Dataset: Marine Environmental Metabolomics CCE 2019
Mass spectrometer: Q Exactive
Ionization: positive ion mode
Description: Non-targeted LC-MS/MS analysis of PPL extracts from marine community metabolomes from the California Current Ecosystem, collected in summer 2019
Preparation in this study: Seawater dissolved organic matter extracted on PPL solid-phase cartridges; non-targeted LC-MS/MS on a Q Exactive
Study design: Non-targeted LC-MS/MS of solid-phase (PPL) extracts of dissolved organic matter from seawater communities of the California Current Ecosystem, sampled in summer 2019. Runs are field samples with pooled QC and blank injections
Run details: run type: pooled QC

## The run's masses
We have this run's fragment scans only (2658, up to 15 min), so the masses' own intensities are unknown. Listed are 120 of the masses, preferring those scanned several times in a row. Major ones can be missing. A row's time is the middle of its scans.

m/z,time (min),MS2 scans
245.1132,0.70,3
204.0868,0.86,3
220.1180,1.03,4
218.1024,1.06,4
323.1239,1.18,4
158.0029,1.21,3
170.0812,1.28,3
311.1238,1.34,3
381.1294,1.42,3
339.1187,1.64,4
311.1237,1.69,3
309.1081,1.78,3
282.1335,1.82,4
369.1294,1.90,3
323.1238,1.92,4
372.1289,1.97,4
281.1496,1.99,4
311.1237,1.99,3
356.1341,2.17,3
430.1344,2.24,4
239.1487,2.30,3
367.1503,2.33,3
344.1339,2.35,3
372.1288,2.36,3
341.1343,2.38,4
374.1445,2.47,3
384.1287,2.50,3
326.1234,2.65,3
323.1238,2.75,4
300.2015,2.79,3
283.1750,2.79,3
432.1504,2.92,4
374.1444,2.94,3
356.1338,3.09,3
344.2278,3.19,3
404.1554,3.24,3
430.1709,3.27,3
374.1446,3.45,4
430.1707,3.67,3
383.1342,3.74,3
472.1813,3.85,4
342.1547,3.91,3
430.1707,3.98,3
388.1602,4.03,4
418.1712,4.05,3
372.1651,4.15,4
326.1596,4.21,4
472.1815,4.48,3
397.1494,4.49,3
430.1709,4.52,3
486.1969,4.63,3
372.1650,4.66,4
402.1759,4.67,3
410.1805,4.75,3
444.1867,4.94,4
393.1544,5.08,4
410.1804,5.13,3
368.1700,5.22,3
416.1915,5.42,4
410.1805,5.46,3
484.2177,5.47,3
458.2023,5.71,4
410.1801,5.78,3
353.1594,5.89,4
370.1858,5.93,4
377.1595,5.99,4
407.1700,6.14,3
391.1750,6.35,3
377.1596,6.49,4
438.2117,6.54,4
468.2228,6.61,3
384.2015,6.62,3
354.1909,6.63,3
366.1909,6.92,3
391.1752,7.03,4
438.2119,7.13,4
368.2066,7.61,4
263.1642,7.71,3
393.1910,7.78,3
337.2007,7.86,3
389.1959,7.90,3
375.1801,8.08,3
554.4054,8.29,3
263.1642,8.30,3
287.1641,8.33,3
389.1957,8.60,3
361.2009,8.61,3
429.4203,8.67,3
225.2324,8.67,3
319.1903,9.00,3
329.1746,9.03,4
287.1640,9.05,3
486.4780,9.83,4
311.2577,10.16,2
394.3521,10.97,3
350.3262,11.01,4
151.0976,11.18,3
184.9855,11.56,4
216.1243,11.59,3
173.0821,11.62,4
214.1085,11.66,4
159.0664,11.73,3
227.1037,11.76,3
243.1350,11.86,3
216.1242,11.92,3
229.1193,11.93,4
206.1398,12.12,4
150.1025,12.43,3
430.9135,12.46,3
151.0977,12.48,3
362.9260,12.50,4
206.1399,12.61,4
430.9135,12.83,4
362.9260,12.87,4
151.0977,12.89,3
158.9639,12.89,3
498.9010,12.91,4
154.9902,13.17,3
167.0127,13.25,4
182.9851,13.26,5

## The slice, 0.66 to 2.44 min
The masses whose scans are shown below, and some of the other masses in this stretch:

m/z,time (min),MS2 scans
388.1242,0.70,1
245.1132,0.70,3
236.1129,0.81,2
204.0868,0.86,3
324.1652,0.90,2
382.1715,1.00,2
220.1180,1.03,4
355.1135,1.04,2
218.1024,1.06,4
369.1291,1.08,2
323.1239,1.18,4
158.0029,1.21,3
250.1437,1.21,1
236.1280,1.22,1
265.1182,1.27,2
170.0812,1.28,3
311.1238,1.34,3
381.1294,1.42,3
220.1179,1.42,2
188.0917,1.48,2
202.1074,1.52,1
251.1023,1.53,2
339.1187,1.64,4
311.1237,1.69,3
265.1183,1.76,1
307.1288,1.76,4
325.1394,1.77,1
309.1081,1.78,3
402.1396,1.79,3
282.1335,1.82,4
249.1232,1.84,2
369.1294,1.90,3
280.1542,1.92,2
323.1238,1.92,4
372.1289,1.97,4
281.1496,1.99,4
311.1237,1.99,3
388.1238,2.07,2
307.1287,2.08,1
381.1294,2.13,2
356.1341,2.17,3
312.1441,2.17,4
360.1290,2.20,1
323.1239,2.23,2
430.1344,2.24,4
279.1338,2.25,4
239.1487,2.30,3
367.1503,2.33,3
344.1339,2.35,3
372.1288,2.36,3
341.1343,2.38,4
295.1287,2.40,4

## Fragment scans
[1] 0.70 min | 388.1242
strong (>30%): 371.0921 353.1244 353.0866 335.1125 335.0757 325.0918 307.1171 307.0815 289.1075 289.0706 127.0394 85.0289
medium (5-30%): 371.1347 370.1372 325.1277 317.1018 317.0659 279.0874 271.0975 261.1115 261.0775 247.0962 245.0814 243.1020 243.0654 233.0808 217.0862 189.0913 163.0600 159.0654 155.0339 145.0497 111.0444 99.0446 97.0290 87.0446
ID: Ion C16H22NO10+, likely [M+NH4]+ of C16H18O10; structure open. Confidence 0.92.
Annotated peaks: 85.0289 C4H5O2+; 87.0446 C4H7O2+; 97.0290 C5H5O2+; 99.0446 C5H7O2+; 111.0444 C6H7O2+; 127.0394 C6H7O3+; 145.0497 C6H9O4+; 155.0339 C7H7O4+; 159.0654 C7H11O4+; 163.0600 C6H11O5+; 189.0913 C12H13O2+; 217.0862 C13H13O3+; 233.0808 C13H13O4+; 243.0654 C14H11O4+; 243.1020 C15H15O3+; 245.0814 C14H13O4+; 261.0775 C14H13O5+; 279.0874 C14H15O6+; 289.0706 C15H13O6+; 307.0815 C15H15O7+; 317.0659 C16H13O7+

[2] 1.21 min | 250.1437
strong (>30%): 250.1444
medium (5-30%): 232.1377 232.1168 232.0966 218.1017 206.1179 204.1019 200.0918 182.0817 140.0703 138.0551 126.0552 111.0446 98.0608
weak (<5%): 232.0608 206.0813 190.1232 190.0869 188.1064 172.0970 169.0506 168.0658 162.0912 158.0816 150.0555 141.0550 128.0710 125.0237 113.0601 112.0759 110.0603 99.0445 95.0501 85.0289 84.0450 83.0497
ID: Composition C14H20NO3+; not identified further. Confidence 1.00.
Annotated peaks: 83.0497 C5H7O+; 84.0450 C4H6NO+; 85.0289 C4H5O2+; 95.0501 C6H7O+; 98.0608 C5H8NO+; 99.0445 C5H7O2+; 110.0603 C6H8NO+; 111.0446 C6H7O2+; 112.0759 C6H10NO+; 113.0601 C6H9O2+; 125.0237 C6H5O3+; 126.0552 C6H8NO2+; 128.0710 C6H10NO2+; 138.0551 C7H8NO2+; 140.0703 C7H10NO2+; 141.0550 C7H9O3+; 150.0555 C8H8NO2+; 158.0816 C7H12NO3+ (C7H8 lost); 162.0912 C10H12NO+ (C4H8O2 lost); 168.0658 C8H10NO3+ (C6H10 lost); 172.0970 C8H14NO3+ (C6H6 lost); 182.0817 C9H12NO3+ (C5H8 lost); 190.0869 C11H12NO2+ (C3H8O lost); 190.1232 C12H16NO+ (C2H4O2 lost); 204.1019 C12H14NO2+ (C2H6O lost); 206.0813 C11H12NO3+ (C3H8 lost); 206.1179 C12H16NO2+ (C2H4O lost); 250.1444 precursor

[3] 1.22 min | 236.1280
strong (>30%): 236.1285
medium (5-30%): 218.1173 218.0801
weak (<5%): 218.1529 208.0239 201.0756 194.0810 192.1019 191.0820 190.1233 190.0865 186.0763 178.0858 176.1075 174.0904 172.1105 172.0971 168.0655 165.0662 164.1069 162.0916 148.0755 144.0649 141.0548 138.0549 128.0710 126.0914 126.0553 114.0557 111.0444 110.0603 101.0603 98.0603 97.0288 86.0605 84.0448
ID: Composition C13H18NO3+; not identified further. Confidence 0.99.
Annotated peaks: 84.0448 C4H6NO+; 86.0605 C4H8NO+; 97.0288 C5H5O2+; 98.0603 C5H8NO+; 101.0603 C5H9O2+; 110.0603 C6H8NO+; 111.0444 C6H7O2+; 114.0557 C5H8NO2+; 126.0553 C6H8NO2+; 126.0914 C7H12NO+; 128.0710 C6H10NO2+; 138.0549 C7H8NO2+ (C6H10O lost); 141.0548 C7H9O3+ (C6H9N lost); 148.0755 C9H10NO+ (C4H8O2 lost); 162.0916 C10H12NO+ (C3H6O2 lost); 164.1069 C10H14NO+ (C3H4O2 lost); 168.0655 C8H10NO3+ (C5H8 lost); 172.0971 C8H14NO3+ (C5H4 lost); 176.1075 C11H14NO+ (C2H4O2 lost); 190.0865 C11H12NO2+ (C2H6O lost); 190.1233 C12H16NO+ (CH2O2 lost); 192.1019 C11H14NO2+ (C2H4O lost); 194.0810 C10H12NO3+ (C3H6 lost); 218.1173 C13H16NO2+ (H2O lost); 236.1285 precursor

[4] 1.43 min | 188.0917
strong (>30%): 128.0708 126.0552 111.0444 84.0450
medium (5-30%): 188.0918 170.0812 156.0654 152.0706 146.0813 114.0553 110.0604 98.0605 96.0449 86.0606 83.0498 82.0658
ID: Composition C8H14NO4+; not identified further. Confidence 1.00. Likely class: Organooxygen compounds. May be an in-source fragment.
Annotated peaks: 82.0658 C5H8N+; 83.0498 C5H7O+; 84.0450 C4H6NO+; 86.0606 C4H8NO+; 96.0449 C5H6NO+ (C3H8O3 lost); 98.0605 C5H8NO+ (C3H6O3 lost); 110.0604 C6H8NO+ (C2H6O3 lost); 111.0444 C6H7O2+ (C2H7NO2 lost); 114.0553 C5H8NO2+ (C3H6O2 lost); 126.0552 C6H8NO2+ (C2H6O2 lost); 128.0708 C6H10NO2+ (C2H4O2 lost); 146.0813 C6H12NO3+ (C2H2O lost); 152.0706 C8H10NO2+ (2 H2O lost); 156.0654 C7H10NO3+ (CH4O lost); 170.0812 C8H12NO3+ (H2O lost); 188.0918 precursor

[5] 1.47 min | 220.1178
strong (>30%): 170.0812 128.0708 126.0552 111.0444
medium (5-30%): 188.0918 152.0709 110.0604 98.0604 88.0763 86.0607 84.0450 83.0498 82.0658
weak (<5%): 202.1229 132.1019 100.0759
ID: Ion C9H18NO5+, likely [M+H]+ of C9H17NO5; structure open. Confidence 0.98. Likely class: Organooxygen compounds.
Annotated peaks: 82.0658 C5H8N+; 83.0498 C5H7O+; 84.0450 C4H6NO+; 86.0607 C4H8NO+; 88.0763 C4H10NO+; 98.0604 C5H8NO+; 100.0759 C5H10NO+; 110.0604 C6H8NO+; 111.0444 C6H7O2+; 126.0552 C6H8NO2+; 128.0708 C6H10NO2+ (C3H8O3 lost); 132.1019 C6H14NO2+ (C3H4O3 lost); 152.0709 C8H10NO2+; 170.0812 C8H12NO3+; 188.0918 C8H14NO4+ (CH4O lost)

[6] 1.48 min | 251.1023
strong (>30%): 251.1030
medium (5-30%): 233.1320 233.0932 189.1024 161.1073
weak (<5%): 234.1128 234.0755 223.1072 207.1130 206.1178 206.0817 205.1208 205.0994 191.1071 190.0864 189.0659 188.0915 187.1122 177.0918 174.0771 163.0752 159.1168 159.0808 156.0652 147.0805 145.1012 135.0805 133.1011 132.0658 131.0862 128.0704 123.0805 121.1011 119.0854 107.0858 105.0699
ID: Composition C12H15N2O4+; not identified further. Confidence 0.99.
Annotated peaks: 105.0699 C8H9+; 107.0858 C8H11+; 119.0854 C9H11+; 121.1011 C9H13+; 123.0805 C8H11O+; 128.0704 C6H10NO2+; 131.0862 C10H11+; 132.0658 C5H10NO3+; 135.0805 C9H11O+; 147.0805 C10H11O+; 156.0652 C7H10NO3+ (C5H5NO lost); 159.0808 C11H11O+ (CH4N2O3 lost); 161.1073 C10H13N2+ (C2H2O4 lost); 163.0752 C10H11O2+ (C2H4N2O2 lost); 174.0771 C7H12NO4+ (C5H3N lost); 177.0918 C11H13O2+ (CH2N2O2 lost); 189.0659 C10H9N2O2+ (C2H6O2 lost); 189.1024 C11H13N2O+ (CH2O3 lost); 190.0864 C11H12NO2+ (CH3NO2 lost); 206.0817 C11H12NO3+ (CH3NO lost); 207.1130 C11H15N2O2+ (CO2 lost); 233.0932 C12H13N2O3+ (H2O lost); 251.1030 precursor

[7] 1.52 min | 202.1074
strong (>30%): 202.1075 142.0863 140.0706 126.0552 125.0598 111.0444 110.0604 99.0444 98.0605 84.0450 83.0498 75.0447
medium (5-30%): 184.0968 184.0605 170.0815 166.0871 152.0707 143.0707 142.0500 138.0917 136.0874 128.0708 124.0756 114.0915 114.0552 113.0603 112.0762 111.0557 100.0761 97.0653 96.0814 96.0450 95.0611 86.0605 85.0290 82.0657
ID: Composition C9H16NO4+; not identified further. Confidence 1.00.
Annotated peaks: 75.0447 C3H7O2+; 82.0657 C5H8N+; 83.0498 C5H7O+; 84.0450 C4H6NO+; 85.0290 C4H5O2+; 86.0605 C4H8NO+; 96.0450 C5H6NO+; 96.0814 C6H10N+; 97.0653 C6H9O+; 98.0605 C5H8NO+; 99.0444 C5H7O2+; 100.0761 C5H10NO+; 110.0604 C6H8NO+ (C3H8O3 lost); 111.0444 C6H7O2+ (C3H9NO2 lost); 112.0762 C6H10NO+ (C3H6O3 lost); 113.0603 C6H9O2+ (C3H7NO2 lost); 114.0552 C5H8NO2+ (C4H8O2 lost); 114.0915 C6H12NO+ (C3H4O3 lost); 124.0756 C7H10NO+ (C2H6O3 lost); 125.0598 C7H9O2+ (C2H7NO2 lost); 126.0552 C6H8NO2+ (C3H8O2 lost); 128.0708 C6H10NO2+ (C3H6O2 lost); 138.0917 C8H12NO+ (CH2O2 + H2O lost); 140.0706 C7H10NO2+ (C2H6O2 lost); 142.0500 C6H8NO3+ (C3H8O lost); 142.0863 C7H12NO2+ (C2H4O2 lost); 143.0707 C7H11O3+ (C2H5NO lost); 152.0707 C8H10NO2+; 166.0871 C9H12NO2+ (2 H2O lost); 170.0815 C8H12NO3+ (CH4O lost); 184.0968 C9H14NO3+ (H2O lost); 202.1075 precursor

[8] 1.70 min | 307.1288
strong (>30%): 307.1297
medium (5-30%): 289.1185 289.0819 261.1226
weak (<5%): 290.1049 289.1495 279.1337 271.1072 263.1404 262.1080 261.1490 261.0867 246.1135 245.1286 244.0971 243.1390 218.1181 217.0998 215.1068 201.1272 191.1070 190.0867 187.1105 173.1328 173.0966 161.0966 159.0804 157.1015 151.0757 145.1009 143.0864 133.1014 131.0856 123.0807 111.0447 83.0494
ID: Composition C15H19N2O5+; not identified further. Confidence 1.00.
Annotated peaks: 83.0494 C5H7O+; 111.0447 C6H7O2+; 123.0807 C8H11O+; 131.0856 C10H11+; 143.0864 C11H11+; 151.0757 C9H11O2+; 159.0804 C11H11O+; 161.0966 C11H13O+; 173.0966 C12H13O+; 173.1328 C13H17+; 190.0867 C11H12NO2+; 191.1070 C12H15O2+; 201.1272 C14H17O+; 215.1068 C14H15O2+ (CH4N2O3 lost); 218.1181 C13H16NO2+ (C2H3NO3 lost); 244.0971 C14H14NO3+ (CH5NO2 lost); 245.1286 C14H17N2O2+ (CH2O3 lost); 246.1135 C14H16NO3+ (CH3NO2 lost); 262.1080 C14H16NO4+ (CH3NO lost); 263.1404 C14H19N2O3+ (CO2 lost); 289.1185 C15H17N2O4+ (H2O lost); 307.1297 precursor

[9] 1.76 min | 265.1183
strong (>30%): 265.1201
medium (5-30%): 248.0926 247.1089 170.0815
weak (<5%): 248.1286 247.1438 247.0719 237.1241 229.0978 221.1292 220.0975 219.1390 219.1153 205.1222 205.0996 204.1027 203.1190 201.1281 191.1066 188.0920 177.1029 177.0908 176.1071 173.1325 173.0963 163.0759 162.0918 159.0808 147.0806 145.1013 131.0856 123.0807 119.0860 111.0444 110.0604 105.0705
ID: Composition C13H17N2O4+; not identified further. Confidence 0.97.
Annotated peaks: 105.0705 C8H9+; 110.0604 C6H8NO+; 111.0444 C6H7O2+; 119.0860 C9H11+; 123.0807 C8H11O+; 131.0856 C10H11+; 147.0806 C10H11O+; 159.0808 C11H11O+; 162.0918 C10H12NO+; 163.0759 C10H11O2+; 170.0815 C8H12NO3+ (C5H5NO lost); 173.0963 C12H13O+ (CH4N2O3 lost); 176.1071 C11H14NO+ (C2H3NO3 lost); 177.0908 C11H13O2+ (C2H4N2O2 lost); 177.1029 C10H13N2O+ (C3H4O3 lost); 188.0920 C8H14NO4+ (C5H3N lost); 191.1066 C12H15O2+ (CH2N2O2 lost); 203.1190 C12H15N2O+ (CH2O3 lost); 204.1027 C12H14NO2+ (CH3NO2 lost); 220.0975 C12H14NO3+ (CH3NO lost); 221.1292 C12H17N2O2+ (CO2 lost); 229.0978 C13H13N2O2+ (2 H2O lost); 237.1241 C12H17N2O3+ (CO lost); 247.1089 C13H15N2O3+ (H2O lost); 248.0926 C13H14NO4+ (NH3 lost); 265.1201 precursor

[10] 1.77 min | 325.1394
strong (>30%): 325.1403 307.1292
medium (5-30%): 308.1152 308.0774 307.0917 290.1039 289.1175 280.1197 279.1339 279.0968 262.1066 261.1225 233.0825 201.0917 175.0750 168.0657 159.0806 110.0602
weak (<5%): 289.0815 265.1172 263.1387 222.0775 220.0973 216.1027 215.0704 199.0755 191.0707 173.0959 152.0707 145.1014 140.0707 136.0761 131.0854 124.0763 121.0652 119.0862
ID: Composition C15H21N2O6+; not identified further. Confidence 0.99.
Annotated peaks: 110.0602 C6H8NO+; 119.0862 C9H11+; 121.0652 C8H9O+; 124.0763 C7H10NO+; 131.0854 C10H11+; 136.0761 C8H10NO+; 140.0707 C7H10NO2+; 152.0707 C8H10NO2+; 159.0806 C11H11O+; 168.0657 C8H10NO3+; 173.0959 C12H13O+; 175.0750 C11H11O2+; 191.0707 C11H11O3+; 199.0755 C13H11O2+; 201.0917 C13H13O2+; 215.0704 C13H11O3+; 216.1027 C13H14NO2+; 220.0973 C12H14NO3+; 222.0775 C11H12NO4+; 233.0825 C13H13O4+ (C2H8N2O2 lost); 279.1339 C14H19N2O4+ (CH2O2 lost); 280.1197 C14H18NO5+ (CH3NO lost); 290.1039 C15H16NO5+ (H2O + NH3 lost); 307.1292 C15H19N2O5+ (H2O lost); 325.1403 precursor

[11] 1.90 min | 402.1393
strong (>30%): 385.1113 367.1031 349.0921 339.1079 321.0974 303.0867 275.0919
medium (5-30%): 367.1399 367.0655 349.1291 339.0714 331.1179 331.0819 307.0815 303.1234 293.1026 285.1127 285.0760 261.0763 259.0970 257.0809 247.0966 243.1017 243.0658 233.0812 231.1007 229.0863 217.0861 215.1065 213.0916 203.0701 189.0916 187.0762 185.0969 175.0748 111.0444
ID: Ion C17H24NO10+, likely [M+NH4]+ of C17H20O10; structure open. Confidence 0.94.
Annotated peaks: 111.0444 C6H7O2+; 185.0969 C13H13O+; 187.0762 C12H11O2+; 189.0916 C12H13O2+; 203.0701 C12H11O3+; 213.0916 C14H13O2+; 215.1065 C14H15O2+; 217.0861 C13H13O3+; 229.0863 C14H13O3+; 233.0812 C13H13O4+; 243.0658 C14H11O4+; 243.1017 C15H15O3+; 247.0966 C14H15O4+; 257.0809 C15H13O4+; 259.0970 C15H15O4+; 261.0763 C14H13O5+; 275.0919 C15H15O5+; 285.0760 C16H13O5+; 293.1026 C15H17O6+; 303.0867 C16H15O6+; 307.0815 C15H15O7+; 321.0974 C16H17O7+; 331.0819 C17H15O7+; 339.0714 C15H15O9+; 339.1079 C16H19O8+ (CH5NO2 lost); 349.0921 C17H17O8+ (2 H2O + NH3 lost); 367.1031 C17H19O9+ (H2O + NH3 lost)

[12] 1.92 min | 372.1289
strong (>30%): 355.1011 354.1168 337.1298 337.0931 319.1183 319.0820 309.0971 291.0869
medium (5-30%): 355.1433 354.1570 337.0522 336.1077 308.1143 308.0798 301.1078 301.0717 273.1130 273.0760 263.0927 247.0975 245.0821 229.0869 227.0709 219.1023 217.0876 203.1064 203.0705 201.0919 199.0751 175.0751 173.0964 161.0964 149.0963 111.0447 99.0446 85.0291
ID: Composition C16H22NO9+; not identified further. Confidence 1.00.
Annotated peaks: 85.0291 C4H5O2+; 99.0446 C5H7O2+; 111.0447 C6H7O2+; 149.0963 C10H13O+; 161.0964 C11H13O+; 173.0964 C12H13O+; 175.0751 C11H11O2+; 199.0751 C13H11O2+; 201.0919 C13H13O2+; 203.0705 C12H11O3+; 203.1064 C13H15O2+; 219.1023 C13H15O3+; 227.0709 C14H11O3+; 229.0869 C14H13O3+; 245.0821 C14H13O4+; 247.0975 C14H15O4+; 263.0927 C14H15O5+; 273.0760 C15H13O5+; 291.0869 C15H15O6+; 301.0717 C16H13O6+; 308.1143 C15H18NO6+ (CH2O2 + H2O lost); 309.0971 C15H17O7+ (CH5NO2 lost); 319.0820 C16H15O7+ (2 H2O + NH3 lost); 337.0931 C16H17O8+ (H2O + NH3 lost)

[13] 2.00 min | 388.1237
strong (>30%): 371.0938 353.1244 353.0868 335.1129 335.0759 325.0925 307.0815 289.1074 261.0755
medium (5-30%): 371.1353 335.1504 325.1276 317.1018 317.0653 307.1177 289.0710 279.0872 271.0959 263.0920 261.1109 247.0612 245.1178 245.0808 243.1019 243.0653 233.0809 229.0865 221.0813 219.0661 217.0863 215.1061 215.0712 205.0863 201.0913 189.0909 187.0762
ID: Ion C16H22NO10+, likely [M+NH4]+ of C16H18O10; structure open. Confidence 0.93.
Annotated peaks: 187.0762 C12H11O2+; 189.0909 C12H13O2+; 201.0913 C13H13O2+; 205.0863 C12H13O3+; 215.0712 C13H11O3+; 217.0863 C13H13O3+; 219.0661 C12H11O4+; 221.0813 C12H13O4+; 229.0865 C14H13O3+; 233.0809 C13H13O4+; 243.0653 C14H11O4+; 243.1019 C15H15O3+; 245.0808 C14H13O4+; 245.1178 C15H17O3+; 247.0612 C13H11O5+; 263.0920 C14H15O5+; 279.0872 C14H15O6+; 289.0710 C15H13O6+; 307.0815 C15H15O7+; 325.0925 C15H17O8+ (CH5NO2 lost); 353.0868 C16H17O9+ (H2O + NH3 lost)

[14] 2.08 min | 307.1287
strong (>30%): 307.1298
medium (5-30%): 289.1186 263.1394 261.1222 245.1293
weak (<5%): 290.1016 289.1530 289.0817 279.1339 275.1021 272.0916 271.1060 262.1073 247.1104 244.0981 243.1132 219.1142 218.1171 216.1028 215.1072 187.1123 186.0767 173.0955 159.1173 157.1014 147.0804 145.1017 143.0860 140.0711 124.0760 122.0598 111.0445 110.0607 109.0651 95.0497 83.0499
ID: Composition C15H19N2O5+; not identified further. Confidence 1.00.
Annotated peaks: 83.0499 C5H7O+; 95.0497 C6H7O+; 109.0651 C7H9O+; 110.0607 C6H8NO+; 111.0445 C6H7O2+; 122.0598 C7H8NO+; 124.0760 C7H10NO+; 140.0711 C7H10NO2+; 143.0860 C11H11+; 147.0804 C10H11O+; 159.1173 C12H15+; 186.0767 C8H12NO4+; 187.1123 C13H15O+; 215.1072 C14H15O2+ (CH4N2O3 lost); 216.1028 C13H14NO2+ (C2H5NO3 lost); 219.1142 C12H15N2O2+ (C3H4O3 lost); 243.1132 C14H15N2O2+ (CH2O2 + H2O lost); 244.0981 C14H14NO3+ (CH5NO2 lost); 245.1293 C14H17N2O2+ (CH2O3 lost); 262.1073 C14H16NO4+ (CH3NO lost); 263.1394 C14H19N2O3+ (CO2 lost); 272.0916 C15H14NO4+ (H2O + NH3 lost); 279.1339 C14H19N2O4+ (CO lost); 289.1186 C15H17N2O4+ (H2O lost); 307.1298 precursor

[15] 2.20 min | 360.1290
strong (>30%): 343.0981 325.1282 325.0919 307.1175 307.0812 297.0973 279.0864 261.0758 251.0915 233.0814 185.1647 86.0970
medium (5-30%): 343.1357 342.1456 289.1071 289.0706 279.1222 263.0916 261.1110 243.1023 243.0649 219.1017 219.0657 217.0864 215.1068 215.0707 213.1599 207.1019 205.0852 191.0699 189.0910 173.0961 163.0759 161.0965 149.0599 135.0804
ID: Composition C15H22NO9+; not identified further. Confidence 0.99.
Annotated peaks: 135.0804 C9H11O+; 149.0599 C9H9O2+; 161.0965 C11H13O+; 163.0759 C10H11O2+; 173.0961 C12H13O+; 189.0910 C12H13O2+; 191.0699 C11H11O3+; 207.1019 C12H15O3+; 215.0707 C13H11O3+; 215.1068 C14H15O2+; 217.0864 C13H13O3+; 219.0657 C12H11O4+; 219.1017 C13H15O3+; 233.0814 C13H13O4+; 251.0915 C13H15O5+; 261.0758 C14H13O5+; 263.0916 C14H15O5+; 279.0864 C14H15O6+; 289.0706 C15H13O6+; 297.0973 C14H17O7+ (CH5NO2 lost); 307.0812 C15H15O7+ (2 H2O + NH3 lost); 325.0919 C15H17O8+ (H2O + NH3 lost)

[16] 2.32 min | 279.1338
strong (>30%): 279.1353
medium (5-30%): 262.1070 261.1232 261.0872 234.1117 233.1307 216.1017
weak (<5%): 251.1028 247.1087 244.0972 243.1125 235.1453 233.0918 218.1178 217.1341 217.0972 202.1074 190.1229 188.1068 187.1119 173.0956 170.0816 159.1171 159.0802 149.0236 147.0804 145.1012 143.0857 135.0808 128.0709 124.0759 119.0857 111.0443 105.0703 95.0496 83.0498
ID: Composition C14H19N2O4+; not identified further. Confidence 0.91.
Annotated peaks: 83.0498 C5H7O+; 95.0496 C6H7O+; 105.0703 C8H9+; 111.0443 C6H7O2+; 119.0857 C9H11+; 124.0759 C7H10NO+; 128.0709 C6H10NO2+; 135.0808 C9H11O+; 143.0857 C11H11+; 147.0804 C10H11O+; 149.0236 C8H5O3+; 159.0802 C11H11O+; 159.1171 C12H15+; 170.0816 C8H12NO3+; 173.0956 C12H13O+; 187.1119 C13H15O+ (CH4N2O3 lost); 188.1068 C12H14NO+ (C2H5NO3 lost); 190.1229 C12H16NO+ (C2H3NO3 lost); 202.1074 C9H16NO4+ (C5H3N lost); 216.1017 C13H14NO2+ (CH5NO2 lost); 217.0972 C12H13N2O2+ (C2H6O2 lost); 217.1341 C13H17N2O+ (CH2O3 lost); 218.1178 C13H16NO2+ (CH3NO2 lost); 233.0918 C12H13N2O3+ (C2H6O lost); 235.1453 C13H19N2O2+ (CO2 lost); 244.0972 C14H14NO3+ (H2O + NH3 lost); 247.1087 C13H15N2O3+ (CH4O lost); 251.1028 C12H15N2O4+ (C2H4 lost); 261.1232 C14H17N2O3+ (H2O lost); 279.1353 precursor

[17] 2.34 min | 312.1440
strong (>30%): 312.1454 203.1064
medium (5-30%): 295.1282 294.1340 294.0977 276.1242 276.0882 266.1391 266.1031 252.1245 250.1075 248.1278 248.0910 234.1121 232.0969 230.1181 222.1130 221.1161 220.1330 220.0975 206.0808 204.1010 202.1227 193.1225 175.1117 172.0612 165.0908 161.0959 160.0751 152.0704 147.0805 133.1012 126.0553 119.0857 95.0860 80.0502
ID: Ion C15H22NO6+, likely [M+H]+ of C15H21NO6; structure open. Confidence 0.93.
Annotated peaks: 80.0502 C5H6N+; 95.0860 C7H11+; 119.0857 C9H11+; 126.0553 C6H8NO2+; 147.0805 C10H11O+; 152.0704 C8H10NO2+; 161.0959 C11H13O+; 165.0908 C10H13O2+; 172.0612 C7H10NO4+; 175.1117 C12H15O+; 193.1225 C12H17O2+; 202.1227 C13H16NO+; 203.1064 C13H15O2+; 206.0808 C11H12NO3+; 220.0975 C12H14NO3+ (C3H8O3 lost); 220.1330 C13H18NO2+ (C2H4O4 lost); 222.1130 C12H16NO3+ (C3H6O3 lost); 230.1181 C14H16NO2+; 232.0969 C13H14NO3+; 250.1075 C13H16NO4+ (C2H6O2 lost); 252.1245 C13H18NO4+ (C2H4O2 lost); 266.1031 C13H16NO5+ (C2H6O lost); 266.1391 C14H20NO4+ (CH2O2 lost); 276.1242 C15H18NO4+ (2 H2O lost); 294.1340 C15H20NO5+ (H2O lost); 312.1454 precursor
Chance of each structure for C15H21NO6 [M+H]+: Domoic acid, CC(=CC=CC(C)C(=O)O)C1CNC(C(=O)O)C1CC(=O)O 0.10; not listed 0.90

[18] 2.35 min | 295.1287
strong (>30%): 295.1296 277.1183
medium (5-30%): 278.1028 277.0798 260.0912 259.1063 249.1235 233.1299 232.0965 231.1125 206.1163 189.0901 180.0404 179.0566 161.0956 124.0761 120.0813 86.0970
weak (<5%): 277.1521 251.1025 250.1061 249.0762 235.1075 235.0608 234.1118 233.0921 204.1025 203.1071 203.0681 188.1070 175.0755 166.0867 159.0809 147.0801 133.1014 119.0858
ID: Composition C14H19N2O5+; not identified further. Confidence 1.00.
Annotated peaks: 86.0970 C5H12N+; 119.0858 C9H11+; 120.0813 C8H10N+; 124.0761 C7H10NO+; 147.0801 C10H11O+; 159.0809 C11H11O+; 161.0956 C11H13O+; 166.0867 C9H12NO2+; 175.0755 C11H11O2+; 188.1070 C12H14NO+; 203.1071 C13H15O2+ (CH4N2O3 lost); 204.1025 C12H14NO2+ (C2H5NO3 lost); 233.0921 C12H13N2O3+ (C2H6O2 lost); 233.1299 C13H17N2O2+ (CH2O3 lost); 235.0608 C12H11O5+ (C2H8N2 lost); 235.1075 C12H15N2O3+ (C2H4O2 lost); 249.0762 C13H13O5+ (CH6N2 lost); 249.1235 C13H17N2O3+ (CH2O2 lost); 251.1025 C12H15N2O4+ (C2H4O lost); 277.1183 C14H17N2O4+ (H2O lost); 278.1028 C14H16NO5+ (NH3 lost); 295.1296 precursor

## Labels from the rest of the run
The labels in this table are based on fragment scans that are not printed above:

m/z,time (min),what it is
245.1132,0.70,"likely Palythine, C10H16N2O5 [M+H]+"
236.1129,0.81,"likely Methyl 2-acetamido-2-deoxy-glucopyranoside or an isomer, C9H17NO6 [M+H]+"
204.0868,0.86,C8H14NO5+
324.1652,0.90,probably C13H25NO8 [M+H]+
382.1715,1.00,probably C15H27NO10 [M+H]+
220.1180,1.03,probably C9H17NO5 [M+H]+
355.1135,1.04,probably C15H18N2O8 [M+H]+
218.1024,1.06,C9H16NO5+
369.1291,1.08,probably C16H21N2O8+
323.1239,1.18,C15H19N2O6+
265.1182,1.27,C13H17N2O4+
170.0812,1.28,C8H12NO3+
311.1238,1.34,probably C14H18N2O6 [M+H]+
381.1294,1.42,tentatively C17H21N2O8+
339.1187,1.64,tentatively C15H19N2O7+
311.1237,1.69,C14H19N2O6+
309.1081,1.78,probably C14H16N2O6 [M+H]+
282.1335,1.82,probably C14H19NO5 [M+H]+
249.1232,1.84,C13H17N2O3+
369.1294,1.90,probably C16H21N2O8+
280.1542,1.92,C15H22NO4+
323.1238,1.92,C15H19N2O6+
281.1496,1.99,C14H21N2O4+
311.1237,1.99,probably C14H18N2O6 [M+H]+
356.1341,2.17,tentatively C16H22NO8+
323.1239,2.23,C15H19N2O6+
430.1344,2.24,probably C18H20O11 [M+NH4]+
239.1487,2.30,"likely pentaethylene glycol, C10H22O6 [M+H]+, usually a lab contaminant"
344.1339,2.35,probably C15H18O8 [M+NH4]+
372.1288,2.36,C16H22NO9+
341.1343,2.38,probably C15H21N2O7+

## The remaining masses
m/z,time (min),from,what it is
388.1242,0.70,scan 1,probably C16H18O10 [M+NH4]+
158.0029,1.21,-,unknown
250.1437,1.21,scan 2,C14H20NO3+
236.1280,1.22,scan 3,C13H18NO3+
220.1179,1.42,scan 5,probably C9H17NO5 [M+H]+
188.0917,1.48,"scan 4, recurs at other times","C8H14NO4+ (perhaps background, or a peak's tail)"
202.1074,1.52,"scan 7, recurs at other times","C9H16NO4+ (perhaps background, or a peak's tail)"
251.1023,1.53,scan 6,C12H15N2O4+
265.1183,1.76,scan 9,C13H17N2O4+
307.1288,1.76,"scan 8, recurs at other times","C15H19N2O5+ (perhaps background, or a peak's tail)"
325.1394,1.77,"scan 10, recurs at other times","C15H21N2O6+ (perhaps background, or a peak's tail)"
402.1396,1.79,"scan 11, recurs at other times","probably C17H20O10 [M+NH4]+ (perhaps background, or a peak's tail)"
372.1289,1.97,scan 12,C16H22NO9+
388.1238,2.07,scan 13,probably C16H18O10 [M+NH4]+
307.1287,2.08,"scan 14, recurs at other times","C15H19N2O5+ (perhaps background, or a peak's tail)"
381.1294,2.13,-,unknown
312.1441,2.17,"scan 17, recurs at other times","probably C15H21NO6 [M+H]+ (perhaps background, or a peak's tail)"
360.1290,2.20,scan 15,C15H22NO9+
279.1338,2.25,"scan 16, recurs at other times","C14H19N2O4+ (perhaps background, or a peak's tail)"
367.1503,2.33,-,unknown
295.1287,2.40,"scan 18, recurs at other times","C14H19N2O5+ (perhaps background, or a peak's tail)"